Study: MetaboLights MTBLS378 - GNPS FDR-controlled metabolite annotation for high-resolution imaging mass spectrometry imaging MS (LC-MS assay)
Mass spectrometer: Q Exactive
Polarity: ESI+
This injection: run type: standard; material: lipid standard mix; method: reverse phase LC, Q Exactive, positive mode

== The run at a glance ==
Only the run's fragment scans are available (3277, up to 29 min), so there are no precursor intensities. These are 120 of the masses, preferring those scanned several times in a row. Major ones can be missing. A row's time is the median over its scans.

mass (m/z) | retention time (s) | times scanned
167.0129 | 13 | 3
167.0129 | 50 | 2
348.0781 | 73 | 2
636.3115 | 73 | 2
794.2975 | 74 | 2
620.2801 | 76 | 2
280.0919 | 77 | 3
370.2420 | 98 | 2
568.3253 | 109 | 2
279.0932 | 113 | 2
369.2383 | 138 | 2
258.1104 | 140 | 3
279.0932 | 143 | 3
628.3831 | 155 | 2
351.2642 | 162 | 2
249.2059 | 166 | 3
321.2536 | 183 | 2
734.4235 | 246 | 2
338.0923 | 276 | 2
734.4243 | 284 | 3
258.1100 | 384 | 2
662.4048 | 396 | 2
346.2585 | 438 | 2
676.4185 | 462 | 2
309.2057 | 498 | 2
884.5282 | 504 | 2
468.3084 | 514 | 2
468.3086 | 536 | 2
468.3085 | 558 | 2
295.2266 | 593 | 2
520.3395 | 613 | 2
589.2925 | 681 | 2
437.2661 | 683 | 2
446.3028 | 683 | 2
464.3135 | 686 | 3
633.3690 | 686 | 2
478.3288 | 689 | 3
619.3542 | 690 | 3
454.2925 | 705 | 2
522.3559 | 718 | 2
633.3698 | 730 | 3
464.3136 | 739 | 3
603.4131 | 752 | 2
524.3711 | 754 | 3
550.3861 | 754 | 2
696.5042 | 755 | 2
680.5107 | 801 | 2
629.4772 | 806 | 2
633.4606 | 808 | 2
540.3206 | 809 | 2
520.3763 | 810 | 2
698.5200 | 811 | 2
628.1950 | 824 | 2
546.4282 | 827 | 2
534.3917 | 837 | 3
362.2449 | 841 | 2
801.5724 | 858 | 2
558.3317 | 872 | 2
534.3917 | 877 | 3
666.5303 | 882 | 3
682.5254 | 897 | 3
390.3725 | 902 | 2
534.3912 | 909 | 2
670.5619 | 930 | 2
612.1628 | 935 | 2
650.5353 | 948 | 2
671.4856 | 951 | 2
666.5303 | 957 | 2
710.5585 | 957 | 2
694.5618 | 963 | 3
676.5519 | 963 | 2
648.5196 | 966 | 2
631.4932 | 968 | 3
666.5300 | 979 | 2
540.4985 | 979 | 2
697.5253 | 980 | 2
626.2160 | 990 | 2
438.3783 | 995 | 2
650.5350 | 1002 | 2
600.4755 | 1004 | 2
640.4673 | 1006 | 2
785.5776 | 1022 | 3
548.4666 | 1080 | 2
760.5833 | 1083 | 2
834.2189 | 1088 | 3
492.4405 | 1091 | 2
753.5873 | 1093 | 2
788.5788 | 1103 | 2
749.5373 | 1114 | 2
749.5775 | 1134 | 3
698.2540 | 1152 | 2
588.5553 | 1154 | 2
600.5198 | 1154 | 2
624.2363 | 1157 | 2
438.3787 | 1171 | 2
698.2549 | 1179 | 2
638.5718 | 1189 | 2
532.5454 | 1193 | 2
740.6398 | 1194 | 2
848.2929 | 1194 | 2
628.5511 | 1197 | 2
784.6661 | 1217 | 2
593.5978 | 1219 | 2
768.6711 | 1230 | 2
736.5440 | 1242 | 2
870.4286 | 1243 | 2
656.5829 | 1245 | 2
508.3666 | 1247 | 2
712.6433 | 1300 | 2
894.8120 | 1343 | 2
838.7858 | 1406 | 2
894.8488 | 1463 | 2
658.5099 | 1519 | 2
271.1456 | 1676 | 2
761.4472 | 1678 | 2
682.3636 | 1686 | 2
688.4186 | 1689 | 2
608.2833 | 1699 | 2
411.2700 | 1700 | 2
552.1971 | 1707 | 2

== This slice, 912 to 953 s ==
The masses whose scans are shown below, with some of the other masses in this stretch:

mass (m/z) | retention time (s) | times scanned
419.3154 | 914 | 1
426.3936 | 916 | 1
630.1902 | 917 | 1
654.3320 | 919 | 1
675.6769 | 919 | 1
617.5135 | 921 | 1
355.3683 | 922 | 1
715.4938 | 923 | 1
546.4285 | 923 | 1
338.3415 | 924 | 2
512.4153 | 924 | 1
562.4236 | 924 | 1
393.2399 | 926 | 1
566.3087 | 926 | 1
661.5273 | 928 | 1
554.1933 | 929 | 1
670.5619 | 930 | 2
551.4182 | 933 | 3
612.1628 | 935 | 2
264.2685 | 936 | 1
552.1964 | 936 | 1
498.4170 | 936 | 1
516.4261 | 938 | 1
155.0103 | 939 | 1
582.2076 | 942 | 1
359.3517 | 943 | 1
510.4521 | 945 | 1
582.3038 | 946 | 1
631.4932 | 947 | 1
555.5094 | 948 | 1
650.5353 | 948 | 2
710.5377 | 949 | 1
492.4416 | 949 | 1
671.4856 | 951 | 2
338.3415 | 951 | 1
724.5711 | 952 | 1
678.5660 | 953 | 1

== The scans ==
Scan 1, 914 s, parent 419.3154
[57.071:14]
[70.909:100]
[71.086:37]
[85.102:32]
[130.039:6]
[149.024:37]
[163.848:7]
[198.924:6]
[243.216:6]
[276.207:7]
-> Likely formula C26H42O4 ([M+H]+, ion C26H43O4+). Likely class: Benzene and substituted derivatives.
Chance of each structure for C26H42O4 [M+H]+: Maxacalcitol, C=C1C(=CC=C2CCCC3(C)C2CCC3C(C)OCCC(C)(C)O)CC(O)CC1O 49%; Diisononyl phthalate, CC(C)CCCCCCOC(=O)c1ccccc1C(=O)OCCCCCCC(C)C 7%; Octyl decyl phthalate, CCCCCCCCCCOC(=O)c1ccccc1C(=O)OCCCCCCCC 7%; Dinonyl phthalate, CCCCCCCCCOC(=O)c1ccccc1C(=O)OCCCCCCCCC 3%; something else 34%
Fragment ions: 57.071 = C4H9+; 71.086 = C5H11+; 85.102 = C6H13+; 149.024 = C8H5O3+

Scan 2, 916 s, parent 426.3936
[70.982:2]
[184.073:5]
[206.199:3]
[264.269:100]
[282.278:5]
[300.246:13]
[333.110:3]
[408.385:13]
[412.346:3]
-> Likely formula C26H51NO3 ([M+H]+, ion C26H52NO3+).
Fragment ions: 264.269 = C18H34N+; 408.385 = C26H50NO2+ loss of H2O

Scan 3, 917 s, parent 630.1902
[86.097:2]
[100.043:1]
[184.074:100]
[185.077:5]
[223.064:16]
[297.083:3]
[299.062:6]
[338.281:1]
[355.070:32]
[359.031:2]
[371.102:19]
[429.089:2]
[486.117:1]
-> Likely siloxane background ion. This scan alone may not settle the call.

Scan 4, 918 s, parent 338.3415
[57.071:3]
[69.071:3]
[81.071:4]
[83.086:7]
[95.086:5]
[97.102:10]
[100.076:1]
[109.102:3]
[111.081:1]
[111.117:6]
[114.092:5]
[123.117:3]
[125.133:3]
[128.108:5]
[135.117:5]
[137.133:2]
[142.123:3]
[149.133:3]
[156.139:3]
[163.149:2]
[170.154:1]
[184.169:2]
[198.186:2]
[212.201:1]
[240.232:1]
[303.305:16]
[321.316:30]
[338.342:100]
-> Composition C22H44NO+; not identified further. Likely class: Fatty Acyls.
Fragment ions: 57.071 = C4H9+; 69.071 = C5H9+; 81.071 = C6H9+; 83.086 = C6H11+; 95.086 = C7H11+; 97.102 = C7H13+; 100.076 = C5H10NO+; 109.102 = C8H13+; 111.081 = C7H11O+; 111.117 = C8H15+; 114.092 = C6H12NO+; 123.117 = C9H15+; 125.133 = C9H17+; 128.108 = C7H14NO+; 135.117 = C10H15+; 137.133 = C10H17+; 142.123 = C8H16NO+; 149.133 = C11H17+; 156.139 = C9H18NO+; 163.149 = C12H19+; 170.154 = C10H20NO+; 184.169 = C11H22NO+; 198.186 = C12H24NO+; 212.201 = C13H26NO+; 240.232 = C15H30NO+ loss of C7H14; 303.305 = C22H39+ loss of H2O + NH3; 321.316 = C22H41O+ loss of NH3; 338.342 = precursor

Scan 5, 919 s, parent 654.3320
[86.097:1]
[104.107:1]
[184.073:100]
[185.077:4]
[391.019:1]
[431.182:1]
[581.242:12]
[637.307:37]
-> Best ion formula, uncertain: C33H54NO8P2+.
Fragment ions: 581.242 = C29H43O8P2+ loss of C4H11N; 637.307 = C33H51O8P2+ loss of NH3

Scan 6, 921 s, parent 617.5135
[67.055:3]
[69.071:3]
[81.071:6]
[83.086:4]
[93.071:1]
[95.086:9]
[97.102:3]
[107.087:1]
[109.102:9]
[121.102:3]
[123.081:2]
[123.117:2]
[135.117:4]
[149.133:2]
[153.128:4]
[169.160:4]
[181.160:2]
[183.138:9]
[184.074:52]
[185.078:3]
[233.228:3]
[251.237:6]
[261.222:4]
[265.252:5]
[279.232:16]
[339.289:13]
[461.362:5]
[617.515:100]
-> Fragments with one fitting formula: 169.160 C11H21O+, 153.128 C10H17O+, 135.117 C10H15+, 121.102 C9H13+, 109.102 C8H13+, 95.086 C7H11+, 81.071 C6H9+.

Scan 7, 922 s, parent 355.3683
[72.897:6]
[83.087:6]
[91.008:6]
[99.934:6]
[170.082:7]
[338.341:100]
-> Composition C22H47N2O+; not identified further.
Fragment ions: 83.087 = C6H11+; 338.341 = C22H44NO+ loss of NH3

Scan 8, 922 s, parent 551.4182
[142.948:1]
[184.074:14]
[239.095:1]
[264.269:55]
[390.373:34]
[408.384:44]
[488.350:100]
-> Best ion formula, uncertain: C28H60N2O6P+.
Chance of each structure for C28H56NO6P [M+NH4]+: CCCCCCCCCCCCCC=CC(O)C(COP(=O)(O)OCC)NC(=O)CCCCCCC (in silico) 9%; something else 91%
Fragment ions: 264.269 = C18H34N+; 390.373 = C26H48NO+; 408.384 = C26H50NO2+; 488.350 = C26H51NO5P+

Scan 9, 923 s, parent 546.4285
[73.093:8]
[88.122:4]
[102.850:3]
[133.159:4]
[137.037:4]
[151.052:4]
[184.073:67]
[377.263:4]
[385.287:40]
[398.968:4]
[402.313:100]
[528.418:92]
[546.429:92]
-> Neutral losses: H2O to 528.418. Tentative formulas, best first: C30H61NO5P+, score 0.85. Top candidate: [M+H]+ of C30H60NO5P. Assuming C30H61NO5P+: assigned ions: 528.418 C30H59NO4P+, 402.313 C22H45NO3P+, 385.287 C22H42O3P+, 151.052 C5H12O3P+, 137.037 C4H10O3P+.

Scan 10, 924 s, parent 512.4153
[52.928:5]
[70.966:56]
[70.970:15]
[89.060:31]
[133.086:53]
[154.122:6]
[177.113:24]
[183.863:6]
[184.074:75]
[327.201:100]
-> Fragments with one fitting formula: 133.086 C6H13O3+, 89.060 C4H9O2+. Possible markers: 133.086 (polyethylene glycol unit), 89.060 (polyethylene glycol unit).

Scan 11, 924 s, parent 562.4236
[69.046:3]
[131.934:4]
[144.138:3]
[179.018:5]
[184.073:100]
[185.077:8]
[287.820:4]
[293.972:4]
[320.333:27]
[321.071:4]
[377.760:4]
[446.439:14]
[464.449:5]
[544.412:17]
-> Composition C30H61NO6P+; not identified further.
Fragment ions: 320.333 = C22H42N+; 464.449 = C30H58NO2+ loss of H3PO4; 544.412 = C30H59NO5P+ loss of H2O

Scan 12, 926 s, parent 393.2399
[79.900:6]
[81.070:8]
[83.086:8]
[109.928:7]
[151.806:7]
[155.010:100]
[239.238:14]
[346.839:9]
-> Best ion formula, uncertain: C19H38O6P+.
Chance of each structure for C19H37O6P [M+H]+: CPA(16:0/0:0), CCCCCCCCCCCCCCCC(=O)OCC1COP(=O)(O)O1 43%; something else 57%
Fragment ions: 81.070 = C6H9+; 83.086 = C6H11+; 155.010 = C3H8O5P+; 239.238 = C16H31O+

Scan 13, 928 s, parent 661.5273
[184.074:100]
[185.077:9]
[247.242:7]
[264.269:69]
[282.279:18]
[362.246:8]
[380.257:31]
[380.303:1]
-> [M+H]+ of SM 31:1;O2, C36H73N2O6P (rule-based lipid annotation). Only the total of carbons and double bonds is known.
Fragment ions: 247.242 = C18H31+; 264.269 = C18H34N+; 282.279 = C18H36NO+; 362.246 = C18H37NO4P+; 380.257 = C18H39NO5P+

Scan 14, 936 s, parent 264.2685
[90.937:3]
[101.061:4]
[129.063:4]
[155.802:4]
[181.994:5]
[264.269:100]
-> Best ion formula, uncertain: C18H34N+. May be an in-source fragment.

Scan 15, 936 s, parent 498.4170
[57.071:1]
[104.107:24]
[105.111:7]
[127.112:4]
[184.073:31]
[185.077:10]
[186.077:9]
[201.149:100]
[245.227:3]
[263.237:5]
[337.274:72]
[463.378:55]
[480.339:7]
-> Precursor ion composition C29H56NO5+; no structure assigned.
Fragment ions: 104.107 = C5H14NO+; 127.112 = C8H15O+; 201.149 = C11H21O3+; 263.237 = C18H31O+; 337.274 = C21H37O3+; 463.378 = C29H51O4+ loss of H2O + NH3

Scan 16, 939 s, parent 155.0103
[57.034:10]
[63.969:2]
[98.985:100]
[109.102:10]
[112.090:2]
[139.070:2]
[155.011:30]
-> Composition C3H8O5P+; not identified further.
Fragment ions: 57.034 = C3H5O+ loss of H3PO4; 98.985 = H4O4P+ loss of C3H4O; 155.011 = precursor

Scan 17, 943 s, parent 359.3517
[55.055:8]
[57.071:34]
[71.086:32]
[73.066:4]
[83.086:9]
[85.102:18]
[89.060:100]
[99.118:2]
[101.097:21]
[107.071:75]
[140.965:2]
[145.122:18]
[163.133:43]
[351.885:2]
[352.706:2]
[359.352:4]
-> Likely formula C22H46O3 ([M+H]+, ion C22H47O3+). Likely class: Organooxygen compounds.
Fragment ions: 55.055 = C4H7+; 57.071 = C4H9+; 71.086 = C5H11+; 73.066 = C4H9O+; 83.086 = C6H11+; 85.102 = C6H13+; 101.097 = C6H13O+; 107.071 = C4H11O3+; 145.122 = C8H17O2+; 163.133 = C8H19O3+; 359.352 = precursor

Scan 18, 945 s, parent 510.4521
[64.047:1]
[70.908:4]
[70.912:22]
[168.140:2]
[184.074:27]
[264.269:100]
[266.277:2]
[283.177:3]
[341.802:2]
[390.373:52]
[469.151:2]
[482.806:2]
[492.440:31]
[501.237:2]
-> Composition C31H60NO4+; not identified further.
Fragment ions: 264.269 = C18H34N+; 390.373 = C26H48NO+

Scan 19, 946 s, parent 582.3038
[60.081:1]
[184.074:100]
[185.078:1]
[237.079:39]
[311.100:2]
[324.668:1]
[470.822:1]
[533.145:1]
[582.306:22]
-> Tentative formulas, best first: C31H45NNaO8+, score 0.44.

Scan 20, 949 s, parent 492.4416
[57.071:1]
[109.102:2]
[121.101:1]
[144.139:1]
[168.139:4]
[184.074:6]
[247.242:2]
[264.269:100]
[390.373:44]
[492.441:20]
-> Best ion formula, uncertain: C31H58NO3+.
Fragment ions: 168.139 = C10H18NO+; 264.269 = C18H34N+; 390.373 = C26H48NO+; 492.441 = precursor

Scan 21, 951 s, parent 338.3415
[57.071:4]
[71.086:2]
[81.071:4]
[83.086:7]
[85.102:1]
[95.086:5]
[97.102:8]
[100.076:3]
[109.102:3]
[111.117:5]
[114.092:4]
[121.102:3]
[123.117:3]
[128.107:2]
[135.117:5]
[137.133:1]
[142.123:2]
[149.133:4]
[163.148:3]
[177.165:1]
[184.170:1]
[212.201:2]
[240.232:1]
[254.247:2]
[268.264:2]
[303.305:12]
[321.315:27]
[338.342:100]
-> Likely formula C22H43NO ([M+H]+, ion C22H44NO+). Likely class: Fatty Acyls.
Fragment ions: 57.071 = C4H9+; 71.086 = C5H11+; 81.071 = C6H9+; 83.086 = C6H11+; 85.102 = C6H13+; 95.086 = C7H11+; 97.102 = C7H13+; 100.076 = C5H10NO+; 109.102 = C8H13+; 111.117 = C8H15+; 114.092 = C6H12NO+; 121.102 = C9H13+; 123.117 = C9H15+; 128.107 = C7H14NO+; 135.117 = C10H15+; 137.133 = C10H17+; 142.123 = C8H16NO+; 149.133 = C11H17+; 163.148 = C12H19+; 177.165 = C13H21+; 184.170 = C11H22NO+; 212.201 = C13H26NO+; 240.232 = C15H30NO+ loss of C7H14; 268.264 = C17H34NO+ loss of C5H10; 303.305 = C22H39+ loss of H2O + NH3; 321.315 = C22H41O+ loss of NH3; 338.342 = precursor

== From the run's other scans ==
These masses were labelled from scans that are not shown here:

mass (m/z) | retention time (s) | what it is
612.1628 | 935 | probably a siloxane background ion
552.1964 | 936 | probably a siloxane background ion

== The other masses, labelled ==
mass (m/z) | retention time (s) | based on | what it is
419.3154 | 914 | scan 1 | probably C26H42O4 [M+H]+
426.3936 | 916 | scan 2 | probably C26H51NO3 [M+H]+
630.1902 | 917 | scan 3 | probably a siloxane background ion
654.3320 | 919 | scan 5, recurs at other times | tentatively C33H54NO8P2+ (perhaps background, or a peak's tail)
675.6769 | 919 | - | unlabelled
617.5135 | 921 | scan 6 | unlabelled
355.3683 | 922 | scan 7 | C22H47N2O+
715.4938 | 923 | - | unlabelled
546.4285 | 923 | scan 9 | unlabelled
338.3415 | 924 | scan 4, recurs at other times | C22H44NO+ (perhaps background, or a peak's tail)
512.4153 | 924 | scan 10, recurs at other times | unlabelled (perhaps background, or a peak's tail)
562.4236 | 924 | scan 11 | C30H61NO6P+
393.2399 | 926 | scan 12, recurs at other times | tentatively C19H38O6P+ (perhaps background, or a peak's tail)
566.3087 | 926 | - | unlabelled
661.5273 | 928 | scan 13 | SM 31:1;O2, C36H73N2O6P [M+H]+
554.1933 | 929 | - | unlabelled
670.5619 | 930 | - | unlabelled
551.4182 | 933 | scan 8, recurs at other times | tentatively C28H60N2O6P+ (perhaps background, or a peak's tail)
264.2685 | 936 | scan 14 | tentatively C18H34N+
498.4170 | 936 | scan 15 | C29H56NO5+
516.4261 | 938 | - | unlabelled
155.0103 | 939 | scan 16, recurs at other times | C3H8O5P+ (perhaps background, or a peak's tail)
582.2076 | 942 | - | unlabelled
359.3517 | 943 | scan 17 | probably C22H46O3 [M+H]+
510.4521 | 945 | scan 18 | C31H60NO4+
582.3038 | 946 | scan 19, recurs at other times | unlabelled (perhaps background, or a peak's tail)
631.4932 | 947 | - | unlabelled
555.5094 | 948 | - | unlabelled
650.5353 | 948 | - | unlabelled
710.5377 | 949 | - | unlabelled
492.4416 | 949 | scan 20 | tentatively C31H58NO3+
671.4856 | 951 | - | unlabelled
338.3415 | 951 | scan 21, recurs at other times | probably C22H43NO [M+H]+ (perhaps background, or a peak's tail)
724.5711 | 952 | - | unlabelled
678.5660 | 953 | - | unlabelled